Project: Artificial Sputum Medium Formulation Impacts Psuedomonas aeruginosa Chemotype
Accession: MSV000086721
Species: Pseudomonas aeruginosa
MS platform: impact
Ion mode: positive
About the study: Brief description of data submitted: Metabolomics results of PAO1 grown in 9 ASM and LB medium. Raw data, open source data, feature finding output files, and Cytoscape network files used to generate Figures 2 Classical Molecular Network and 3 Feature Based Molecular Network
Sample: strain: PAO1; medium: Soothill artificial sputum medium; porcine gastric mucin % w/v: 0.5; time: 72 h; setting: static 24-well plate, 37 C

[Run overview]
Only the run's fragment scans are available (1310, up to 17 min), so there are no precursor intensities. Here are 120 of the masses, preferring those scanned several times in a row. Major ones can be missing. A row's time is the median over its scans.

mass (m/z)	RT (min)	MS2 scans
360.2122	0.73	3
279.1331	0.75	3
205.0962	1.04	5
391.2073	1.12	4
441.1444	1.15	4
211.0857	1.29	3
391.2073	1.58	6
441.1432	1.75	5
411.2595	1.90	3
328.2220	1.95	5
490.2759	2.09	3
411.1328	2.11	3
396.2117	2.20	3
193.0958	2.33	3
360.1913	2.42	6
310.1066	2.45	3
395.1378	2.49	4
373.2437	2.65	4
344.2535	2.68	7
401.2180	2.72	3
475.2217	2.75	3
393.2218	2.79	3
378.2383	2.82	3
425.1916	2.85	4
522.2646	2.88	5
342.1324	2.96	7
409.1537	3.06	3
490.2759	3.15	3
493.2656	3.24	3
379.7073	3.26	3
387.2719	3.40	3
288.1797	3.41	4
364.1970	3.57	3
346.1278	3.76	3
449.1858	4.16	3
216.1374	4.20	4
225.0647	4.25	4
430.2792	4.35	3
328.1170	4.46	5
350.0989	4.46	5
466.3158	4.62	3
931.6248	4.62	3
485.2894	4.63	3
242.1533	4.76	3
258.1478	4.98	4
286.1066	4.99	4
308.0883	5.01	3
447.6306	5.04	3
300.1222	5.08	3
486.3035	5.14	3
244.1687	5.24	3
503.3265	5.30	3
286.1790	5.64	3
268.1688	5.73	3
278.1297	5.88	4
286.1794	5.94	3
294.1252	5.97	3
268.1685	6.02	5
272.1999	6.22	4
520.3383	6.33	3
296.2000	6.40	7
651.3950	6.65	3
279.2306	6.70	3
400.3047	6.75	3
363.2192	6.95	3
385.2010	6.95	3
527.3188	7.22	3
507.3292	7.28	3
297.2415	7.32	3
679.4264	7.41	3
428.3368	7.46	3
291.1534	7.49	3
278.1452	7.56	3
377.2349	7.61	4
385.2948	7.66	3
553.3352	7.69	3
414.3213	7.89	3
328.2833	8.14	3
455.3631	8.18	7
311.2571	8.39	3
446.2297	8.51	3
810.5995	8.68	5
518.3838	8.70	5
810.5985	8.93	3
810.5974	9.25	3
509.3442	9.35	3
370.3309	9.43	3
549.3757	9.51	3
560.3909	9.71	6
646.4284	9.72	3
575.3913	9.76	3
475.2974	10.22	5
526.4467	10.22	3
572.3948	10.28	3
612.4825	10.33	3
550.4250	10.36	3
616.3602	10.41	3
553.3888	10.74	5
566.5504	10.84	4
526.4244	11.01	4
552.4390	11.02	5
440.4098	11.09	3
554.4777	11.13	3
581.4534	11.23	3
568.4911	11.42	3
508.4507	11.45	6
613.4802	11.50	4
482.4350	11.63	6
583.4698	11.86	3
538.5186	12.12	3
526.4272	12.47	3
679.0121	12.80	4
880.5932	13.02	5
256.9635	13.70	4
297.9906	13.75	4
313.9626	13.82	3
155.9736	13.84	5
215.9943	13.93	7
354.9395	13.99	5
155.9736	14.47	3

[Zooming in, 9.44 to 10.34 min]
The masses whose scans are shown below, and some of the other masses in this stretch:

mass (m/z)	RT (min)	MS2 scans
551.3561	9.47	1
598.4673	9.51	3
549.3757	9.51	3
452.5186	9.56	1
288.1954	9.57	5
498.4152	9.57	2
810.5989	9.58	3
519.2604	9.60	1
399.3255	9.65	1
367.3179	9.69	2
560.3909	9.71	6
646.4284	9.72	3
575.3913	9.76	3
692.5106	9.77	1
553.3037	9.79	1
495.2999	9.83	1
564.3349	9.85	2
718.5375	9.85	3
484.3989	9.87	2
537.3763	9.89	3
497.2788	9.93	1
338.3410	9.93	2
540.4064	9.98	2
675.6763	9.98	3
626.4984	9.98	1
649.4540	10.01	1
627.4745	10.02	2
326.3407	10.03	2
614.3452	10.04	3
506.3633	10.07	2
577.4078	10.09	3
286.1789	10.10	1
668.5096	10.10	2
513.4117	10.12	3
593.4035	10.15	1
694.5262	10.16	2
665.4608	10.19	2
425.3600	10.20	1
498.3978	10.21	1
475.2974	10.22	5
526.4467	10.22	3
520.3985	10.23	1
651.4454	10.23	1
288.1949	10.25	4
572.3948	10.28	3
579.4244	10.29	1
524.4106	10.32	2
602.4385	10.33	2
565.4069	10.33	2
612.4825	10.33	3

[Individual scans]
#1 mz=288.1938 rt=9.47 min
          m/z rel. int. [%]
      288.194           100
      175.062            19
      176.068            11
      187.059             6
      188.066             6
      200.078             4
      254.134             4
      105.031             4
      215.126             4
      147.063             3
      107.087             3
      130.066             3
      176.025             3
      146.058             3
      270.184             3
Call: Ion formula probably C18H26NO2+.

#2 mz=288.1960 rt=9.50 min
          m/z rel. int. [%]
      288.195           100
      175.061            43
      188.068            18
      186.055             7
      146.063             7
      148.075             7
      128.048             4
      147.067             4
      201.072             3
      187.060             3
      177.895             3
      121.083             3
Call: Composition C18H26NO2+; not identified further. Class: Quinolines and derivatives.
Fragment ions:
  288.195: C18H26NO2+ precursor
  188.068: C11H10NO2+
  148.075: C9H10NO+
  128.048: C9H6N+

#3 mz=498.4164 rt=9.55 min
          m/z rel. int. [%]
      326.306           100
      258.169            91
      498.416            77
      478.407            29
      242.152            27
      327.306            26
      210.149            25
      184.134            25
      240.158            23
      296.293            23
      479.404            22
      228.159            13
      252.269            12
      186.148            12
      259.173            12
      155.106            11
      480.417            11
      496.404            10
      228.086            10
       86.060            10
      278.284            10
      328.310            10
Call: Neutral losses: HF to 478.407. Small ions: 86.060 C4H8NO+. Tentative formulas, best first: C29H56NO5+, score 0.21.

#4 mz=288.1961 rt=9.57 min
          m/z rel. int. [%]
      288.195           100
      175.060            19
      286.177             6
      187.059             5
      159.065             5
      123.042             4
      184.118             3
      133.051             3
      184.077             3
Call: Composition C18H26NO2+; not identified further. A better scan would help confirm this.

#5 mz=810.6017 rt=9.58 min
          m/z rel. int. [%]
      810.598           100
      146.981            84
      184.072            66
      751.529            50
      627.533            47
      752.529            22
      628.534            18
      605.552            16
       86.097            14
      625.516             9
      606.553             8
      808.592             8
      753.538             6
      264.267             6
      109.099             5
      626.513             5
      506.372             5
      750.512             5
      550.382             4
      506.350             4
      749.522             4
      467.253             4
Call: Composition C44H86NNaO8P+; not identified further.
Fragment ions:
  810.598: C44H86NNaO8P+ precursor
  753.538: C41H79NaO8P+ (C3H7N lost)
  751.529: C41H77NaO8P+ (C3H9N lost)
  506.372: C28H54NNaO3P+
  467.253: C23H41NaO6P+
  146.981: C2H5NaO4P+
  86.097: C5H12N+

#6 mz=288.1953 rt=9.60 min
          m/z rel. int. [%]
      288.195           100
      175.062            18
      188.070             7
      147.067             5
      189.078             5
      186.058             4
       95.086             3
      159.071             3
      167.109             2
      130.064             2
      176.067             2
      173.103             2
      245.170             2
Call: Composition C18H26NO2+; not identified further.
Fragment ions:
  288.195: C18H26NO2+ precursor
  188.070: C11H10NO2+
  130.064: C9H8N+
  95.086: C7H11+

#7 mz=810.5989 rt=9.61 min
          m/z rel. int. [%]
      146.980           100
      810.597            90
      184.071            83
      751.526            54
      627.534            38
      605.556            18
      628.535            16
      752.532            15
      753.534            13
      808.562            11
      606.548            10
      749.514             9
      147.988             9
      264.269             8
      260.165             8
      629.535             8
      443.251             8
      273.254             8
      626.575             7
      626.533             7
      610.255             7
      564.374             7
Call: Composition C44H86NNaO8P+; not identified further.
Fragment ions:
  810.597: C44H86NNaO8P+ precursor
  753.534: C41H79NaO8P+ (C3H7N lost)
  751.526: C41H77NaO8P+ (C3H9N lost)
  564.374: C30H56NNaO5P+
  264.269: C18H34N+
  260.165: C16H22NO2+

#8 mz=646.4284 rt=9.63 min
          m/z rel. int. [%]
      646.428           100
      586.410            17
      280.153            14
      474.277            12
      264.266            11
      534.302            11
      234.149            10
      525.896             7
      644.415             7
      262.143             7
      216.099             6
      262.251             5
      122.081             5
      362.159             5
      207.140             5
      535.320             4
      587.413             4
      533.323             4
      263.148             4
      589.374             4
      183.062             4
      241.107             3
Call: Ion formula probably C35H61NNaO8+. A better scan would help confirm this.
Fragment ions:
  646.428: C35H61NNaO8+ precursor
  589.374: C32H54NaO8+ (C3H7N lost)
  534.302: C27H45NNaO8+
  474.277: C25H41NNaO6+
  362.159: C17H25NNaO6+
  263.148: C12H23O6+
  262.143: C15H20NO3+
  241.107: C12H17O5+
  234.149: C14H20NO2+
  183.062: C7H12NaO4+
  122.081: C4H12NO3+

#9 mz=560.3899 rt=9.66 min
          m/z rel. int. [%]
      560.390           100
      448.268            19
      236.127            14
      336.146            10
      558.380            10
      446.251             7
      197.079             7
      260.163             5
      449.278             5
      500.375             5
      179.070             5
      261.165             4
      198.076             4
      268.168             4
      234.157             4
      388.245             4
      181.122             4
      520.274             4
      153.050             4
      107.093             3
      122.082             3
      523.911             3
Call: Ion formula probably C33H54NO6+. A better scan would help confirm this.
Fragment ions:
  560.390: C33H54NO6+ precursor
  500.375: C31H50NO4+ (C2H4O2 lost)
  448.268: C25H38NO6+
  446.251: C25H36NO6+
  388.245: C23H34NO4+
  336.146: C17H22NO6+
  268.168: C18H22NO+
  261.165: C20H21+
  260.163: C16H22NO2+
  236.127: C13H18NO3+
  198.076: C9H12NO4+
  197.079: C10H13O4+
  181.122: C11H17O2+
  179.070: C10H11O3+
  122.082: C4H12NO3+

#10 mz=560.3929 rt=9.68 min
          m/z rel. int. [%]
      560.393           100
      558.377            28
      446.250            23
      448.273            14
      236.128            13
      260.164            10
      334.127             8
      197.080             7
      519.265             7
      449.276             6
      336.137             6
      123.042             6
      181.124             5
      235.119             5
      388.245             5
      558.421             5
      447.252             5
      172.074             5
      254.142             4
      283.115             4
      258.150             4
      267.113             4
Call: Ion formula probably C33H54NO6+. A better scan would help confirm this.
Fragment ions:
  560.393: C33H54NO6+ precursor
  446.250: C25H36NO6+
  388.245: C23H34NO4+
  334.127: C17H20NO6+
  283.115: C14H19O6+
  260.164: C16H22NO2+
  258.150: C16H20NO2+
  236.128: C13H18NO3+
  197.080: C10H13O4+
  172.074: C11H10NO+

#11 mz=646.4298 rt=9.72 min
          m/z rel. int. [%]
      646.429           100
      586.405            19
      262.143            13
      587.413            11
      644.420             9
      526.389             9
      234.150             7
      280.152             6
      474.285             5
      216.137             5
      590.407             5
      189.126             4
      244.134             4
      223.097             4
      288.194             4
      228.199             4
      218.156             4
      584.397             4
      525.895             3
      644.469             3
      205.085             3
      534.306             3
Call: Likely formula C35H61NO8 ([M+Na]+, ion C35H61NNaO8+). A better scan would help confirm this.
Fragment ions:
  646.429: C35H61NNaO8+ precursor
  590.407: C34H56NO7+
  586.405: C33H57NNaO6+ (C2H4O2 lost)
  534.306: C27H45NNaO8+
  474.285: C25H41NNaO6+
  262.143: C15H20NO3+
  244.134: C15H18NO2+
  223.097: C12H15O4+
  205.085: C12H13O3+

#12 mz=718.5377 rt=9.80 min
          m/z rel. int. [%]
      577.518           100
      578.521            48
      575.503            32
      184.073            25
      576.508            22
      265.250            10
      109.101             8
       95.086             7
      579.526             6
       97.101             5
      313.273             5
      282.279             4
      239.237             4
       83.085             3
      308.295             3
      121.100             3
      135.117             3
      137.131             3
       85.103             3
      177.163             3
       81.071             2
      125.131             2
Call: Composition C39H77NO8P+; not identified further.
Fragment ions:
  577.518: C37H69O4+
  576.508: C33H71NO4P+
  575.503: C37H67O4+
  313.273: C19H37O3+
  282.279: C18H36NO+
  265.250: C18H33O+
  184.073: C5H15NO4P+
  109.101: C8H13+
  97.101: C7H13+
  95.086: C7H11+

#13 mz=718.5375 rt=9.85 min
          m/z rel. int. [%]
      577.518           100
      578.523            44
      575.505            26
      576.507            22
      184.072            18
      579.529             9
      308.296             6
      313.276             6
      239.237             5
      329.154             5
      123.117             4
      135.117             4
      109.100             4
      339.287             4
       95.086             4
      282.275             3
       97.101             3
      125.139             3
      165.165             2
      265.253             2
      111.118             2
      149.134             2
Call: Composition C39H77NO8P+; not identified further.
Fragment ions:
  577.518: C37H69O4+
  576.507: C33H71NO4P+
  575.505: C37H67O4+
  308.296: C20H38NO+
  239.237: C16H31O+
  184.072: C5H15NO4P+
  135.117: C10H15+
  123.117: C9H15+

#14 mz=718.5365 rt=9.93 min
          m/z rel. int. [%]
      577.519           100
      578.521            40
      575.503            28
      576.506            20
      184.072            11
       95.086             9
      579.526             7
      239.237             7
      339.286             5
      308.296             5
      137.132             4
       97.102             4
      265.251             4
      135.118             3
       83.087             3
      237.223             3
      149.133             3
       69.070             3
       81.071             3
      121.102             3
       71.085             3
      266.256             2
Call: Composition C39H77NO8P+; not identified further. Class: Glycerophospholipids.
Fragment ions:
  577.519: C37H69O4+
  576.506: C33H71NO4P+
  575.503: C37H67O4+
  339.286: C21H39O3+
  308.296: C20H38NO+
  239.237: C16H31O+
  184.072: C5H15NO4P+
  95.086: C7H11+

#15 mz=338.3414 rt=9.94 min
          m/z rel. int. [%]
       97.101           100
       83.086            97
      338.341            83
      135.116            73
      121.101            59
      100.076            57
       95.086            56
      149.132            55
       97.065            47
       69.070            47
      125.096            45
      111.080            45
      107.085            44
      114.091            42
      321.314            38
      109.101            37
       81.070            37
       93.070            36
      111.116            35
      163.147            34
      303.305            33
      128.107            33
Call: [M+H]+ of FA 22:1 amide, C22H43NO; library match, given at the level the spectrum supports.
Fragment ions:
  338.341: C22H44NO+ precursor
  321.314: C22H41O+ (NH3 lost)
  303.305: C22H39+ (H2O + NH3 lost)
  163.147: C12H19+
  149.132: C11H17+
  135.116: C10H15+
  128.107: C7H14NO+
  125.096: C8H13O+
  121.101: C9H13+
  114.091: C6H12NO+
  111.116: C8H15+
  111.080: C7H11O+
  109.101: C8H13+
  107.085: C8H11+
  100.076: C5H10NO+
  97.101: C7H13+
  97.065: C6H9O+
  95.086: C7H11+
  93.070: C7H9+
  83.086: C6H11+
  81.070: C6H9+
  69.070: C5H9+

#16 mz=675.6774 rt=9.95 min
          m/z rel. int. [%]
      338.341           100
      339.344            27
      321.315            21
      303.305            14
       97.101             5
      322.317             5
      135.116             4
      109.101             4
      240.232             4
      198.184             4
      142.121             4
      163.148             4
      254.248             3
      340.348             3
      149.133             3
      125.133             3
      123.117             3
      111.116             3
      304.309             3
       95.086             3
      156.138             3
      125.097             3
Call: Comes out with scan 15, and together they fit one molecule, C22H43NO, as [M+H]+ there and [2M+H]+ here. That would make the ion C44H87N2O2+.
Fragment ions:
  338.341: C22H44NO+
  321.315: C22H41O+
  303.305: C22H39+
  135.116: C10H15+
  109.101: C8H13+
  97.101: C7H13+

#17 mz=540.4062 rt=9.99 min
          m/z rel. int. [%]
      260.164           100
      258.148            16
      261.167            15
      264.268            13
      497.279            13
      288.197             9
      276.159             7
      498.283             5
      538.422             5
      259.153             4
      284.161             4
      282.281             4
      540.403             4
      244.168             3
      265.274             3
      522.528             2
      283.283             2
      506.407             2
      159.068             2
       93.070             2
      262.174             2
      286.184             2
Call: Tentative formulas, best first: C31H58NO4S+, score 0.12.

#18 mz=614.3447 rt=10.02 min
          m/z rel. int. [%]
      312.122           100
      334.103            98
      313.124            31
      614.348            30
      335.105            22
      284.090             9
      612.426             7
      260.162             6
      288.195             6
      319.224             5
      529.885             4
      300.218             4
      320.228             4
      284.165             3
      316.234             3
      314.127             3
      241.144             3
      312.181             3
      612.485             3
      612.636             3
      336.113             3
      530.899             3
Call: Tentative formulas, best first: C31H53NO9P+, score 0.16.

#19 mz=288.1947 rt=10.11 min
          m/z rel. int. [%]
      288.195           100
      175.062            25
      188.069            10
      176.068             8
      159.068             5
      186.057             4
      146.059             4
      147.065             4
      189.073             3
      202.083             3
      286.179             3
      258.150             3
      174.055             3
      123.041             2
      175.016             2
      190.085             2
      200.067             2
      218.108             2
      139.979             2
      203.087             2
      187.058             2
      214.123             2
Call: Composition C18H26NO2+; not identified further.
Fragment ions:
  288.195: C18H26NO2+ precursor
  258.150: C16H20NO2+ (C2H6 lost)
  214.123: C14H16NO+ (C4H10O lost)
  190.085: C11H12NO2+ (C7H14 lost)
  188.069: C11H10NO2+
  174.055: C10H8NO2+
  146.059: C9H8NO+

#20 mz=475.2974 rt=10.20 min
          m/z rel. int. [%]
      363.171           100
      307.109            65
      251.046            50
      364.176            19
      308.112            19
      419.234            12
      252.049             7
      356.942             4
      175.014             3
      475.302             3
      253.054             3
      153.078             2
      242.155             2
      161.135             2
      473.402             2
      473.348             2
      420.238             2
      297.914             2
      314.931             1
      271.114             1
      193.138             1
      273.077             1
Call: Likely formula C28H43O4P ([M+H]+, ion C28H44O4P+). Class: Organic phosphoric acids and derivatives.
Fragment ions:
  419.234: C24H36O4P+ (C4H8 lost)
  363.171: C20H28O4P+
  307.109: C16H20O4P+
  251.046: C12H12O4P+

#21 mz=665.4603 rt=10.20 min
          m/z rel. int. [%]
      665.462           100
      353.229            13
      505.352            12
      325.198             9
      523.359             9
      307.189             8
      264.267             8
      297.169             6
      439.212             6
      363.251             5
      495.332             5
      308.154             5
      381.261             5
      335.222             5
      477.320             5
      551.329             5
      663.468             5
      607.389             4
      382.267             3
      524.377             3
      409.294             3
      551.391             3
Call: Unknown.

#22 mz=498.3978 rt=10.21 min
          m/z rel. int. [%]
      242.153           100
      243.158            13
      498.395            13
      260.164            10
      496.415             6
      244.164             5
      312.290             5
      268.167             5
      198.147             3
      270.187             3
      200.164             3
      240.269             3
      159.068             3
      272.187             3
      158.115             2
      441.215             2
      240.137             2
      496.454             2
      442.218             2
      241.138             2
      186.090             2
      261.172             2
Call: Ion formula probably C32H52NO3+.
Fragment ions:
  498.395: C32H52NO3+ precursor
  312.290: C19H38NO2+
  268.167: C18H22NO+
  260.164: C16H22NO2+
  242.153: C16H20NO+

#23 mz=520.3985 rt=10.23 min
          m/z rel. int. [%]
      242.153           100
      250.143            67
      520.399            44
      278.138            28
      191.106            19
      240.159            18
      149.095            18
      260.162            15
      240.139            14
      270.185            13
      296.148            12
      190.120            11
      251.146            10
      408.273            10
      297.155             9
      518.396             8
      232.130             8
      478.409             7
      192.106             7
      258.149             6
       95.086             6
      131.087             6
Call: Ion formula probably C28H58NO5S+. A better scan would help confirm this.

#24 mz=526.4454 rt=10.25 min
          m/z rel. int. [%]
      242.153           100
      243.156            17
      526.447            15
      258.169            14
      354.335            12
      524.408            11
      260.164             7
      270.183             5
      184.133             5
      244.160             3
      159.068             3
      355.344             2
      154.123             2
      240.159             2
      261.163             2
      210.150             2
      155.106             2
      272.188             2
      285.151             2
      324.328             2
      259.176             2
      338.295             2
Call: Tentative formulas, best first: C31H60NO5+, score 0.41.

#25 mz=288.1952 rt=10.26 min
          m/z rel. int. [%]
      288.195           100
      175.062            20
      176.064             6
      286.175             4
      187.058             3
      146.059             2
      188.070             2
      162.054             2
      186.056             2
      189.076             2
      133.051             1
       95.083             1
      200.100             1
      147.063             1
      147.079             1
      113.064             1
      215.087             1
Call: Composition C18H26NO2+; not identified further.
Fragment ions:
  288.195: C18H26NO2+ precursor
  188.070: C11H10NO2+
  162.054: C9H8NO2+
  147.079: C10H11O+
  146.059: C9H8NO+

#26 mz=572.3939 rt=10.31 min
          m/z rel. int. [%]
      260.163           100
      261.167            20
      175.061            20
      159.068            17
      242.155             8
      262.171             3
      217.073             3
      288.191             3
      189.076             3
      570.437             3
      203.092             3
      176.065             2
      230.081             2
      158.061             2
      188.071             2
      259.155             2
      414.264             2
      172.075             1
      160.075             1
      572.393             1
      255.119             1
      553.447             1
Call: Tentative formulas, best first: C34H54NO6+, score 0.54. Under C34H54NO6+: fragment formulas: 260.163 C16H22NO2+, 242.155 C16H20NO+, 175.061 C7H11O5+.

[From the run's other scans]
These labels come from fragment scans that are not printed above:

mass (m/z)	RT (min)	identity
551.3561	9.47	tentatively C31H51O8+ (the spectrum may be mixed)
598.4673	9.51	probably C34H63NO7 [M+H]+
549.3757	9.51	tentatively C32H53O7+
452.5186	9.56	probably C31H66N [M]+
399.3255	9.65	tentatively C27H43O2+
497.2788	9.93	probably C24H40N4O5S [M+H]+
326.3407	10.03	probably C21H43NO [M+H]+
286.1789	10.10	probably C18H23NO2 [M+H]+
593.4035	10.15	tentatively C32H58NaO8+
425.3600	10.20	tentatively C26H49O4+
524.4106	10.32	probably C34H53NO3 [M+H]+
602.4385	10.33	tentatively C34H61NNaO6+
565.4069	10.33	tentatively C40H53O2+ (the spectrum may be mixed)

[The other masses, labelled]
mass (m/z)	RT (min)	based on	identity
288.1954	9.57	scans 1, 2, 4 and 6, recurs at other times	tentatively C18H26NO2+ (perhaps background, or a peak's tail)
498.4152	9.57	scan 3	no label
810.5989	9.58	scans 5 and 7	C44H86NNaO8P+
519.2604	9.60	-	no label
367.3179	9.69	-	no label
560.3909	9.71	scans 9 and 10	tentatively C33H54NO6+
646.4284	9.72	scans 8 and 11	probably C35H61NO8 [M+Na]+
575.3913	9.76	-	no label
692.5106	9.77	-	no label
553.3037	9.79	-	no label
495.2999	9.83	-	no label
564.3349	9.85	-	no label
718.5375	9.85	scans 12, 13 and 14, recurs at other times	C39H77NO8P+ (perhaps background, or a peak's tail)
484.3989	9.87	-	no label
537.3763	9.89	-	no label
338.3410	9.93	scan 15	putatively FA 22:1 amide, C22H43NO [M+H]+, usually a lab contaminant
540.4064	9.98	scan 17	no label
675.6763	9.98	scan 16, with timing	probably [2M+H]+ of the molecule that gives 338.3410 (putatively FA 22:1 amide), usually a lab contaminant
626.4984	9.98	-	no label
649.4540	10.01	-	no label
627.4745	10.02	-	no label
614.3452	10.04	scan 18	no label
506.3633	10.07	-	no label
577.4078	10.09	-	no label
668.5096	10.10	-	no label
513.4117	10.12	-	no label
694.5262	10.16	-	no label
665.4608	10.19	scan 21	no label
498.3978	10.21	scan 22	tentatively C32H52NO3+
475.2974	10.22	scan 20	probably C28H43O4P [M+H]+
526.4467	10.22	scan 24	no label
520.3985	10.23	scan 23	tentatively C28H58NO5S+
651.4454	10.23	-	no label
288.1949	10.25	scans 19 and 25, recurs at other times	C18H26NO2+ (perhaps background, or a peak's tail)
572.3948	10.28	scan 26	no label
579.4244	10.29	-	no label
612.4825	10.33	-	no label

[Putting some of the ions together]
- At 9.93 min, 2 masses probably come from one molecule, putatively FA 22:1 amide (C22H43NO), usually a lab contaminant: 338.3410 [M+H]+ and 675.6763 [2M+H]+.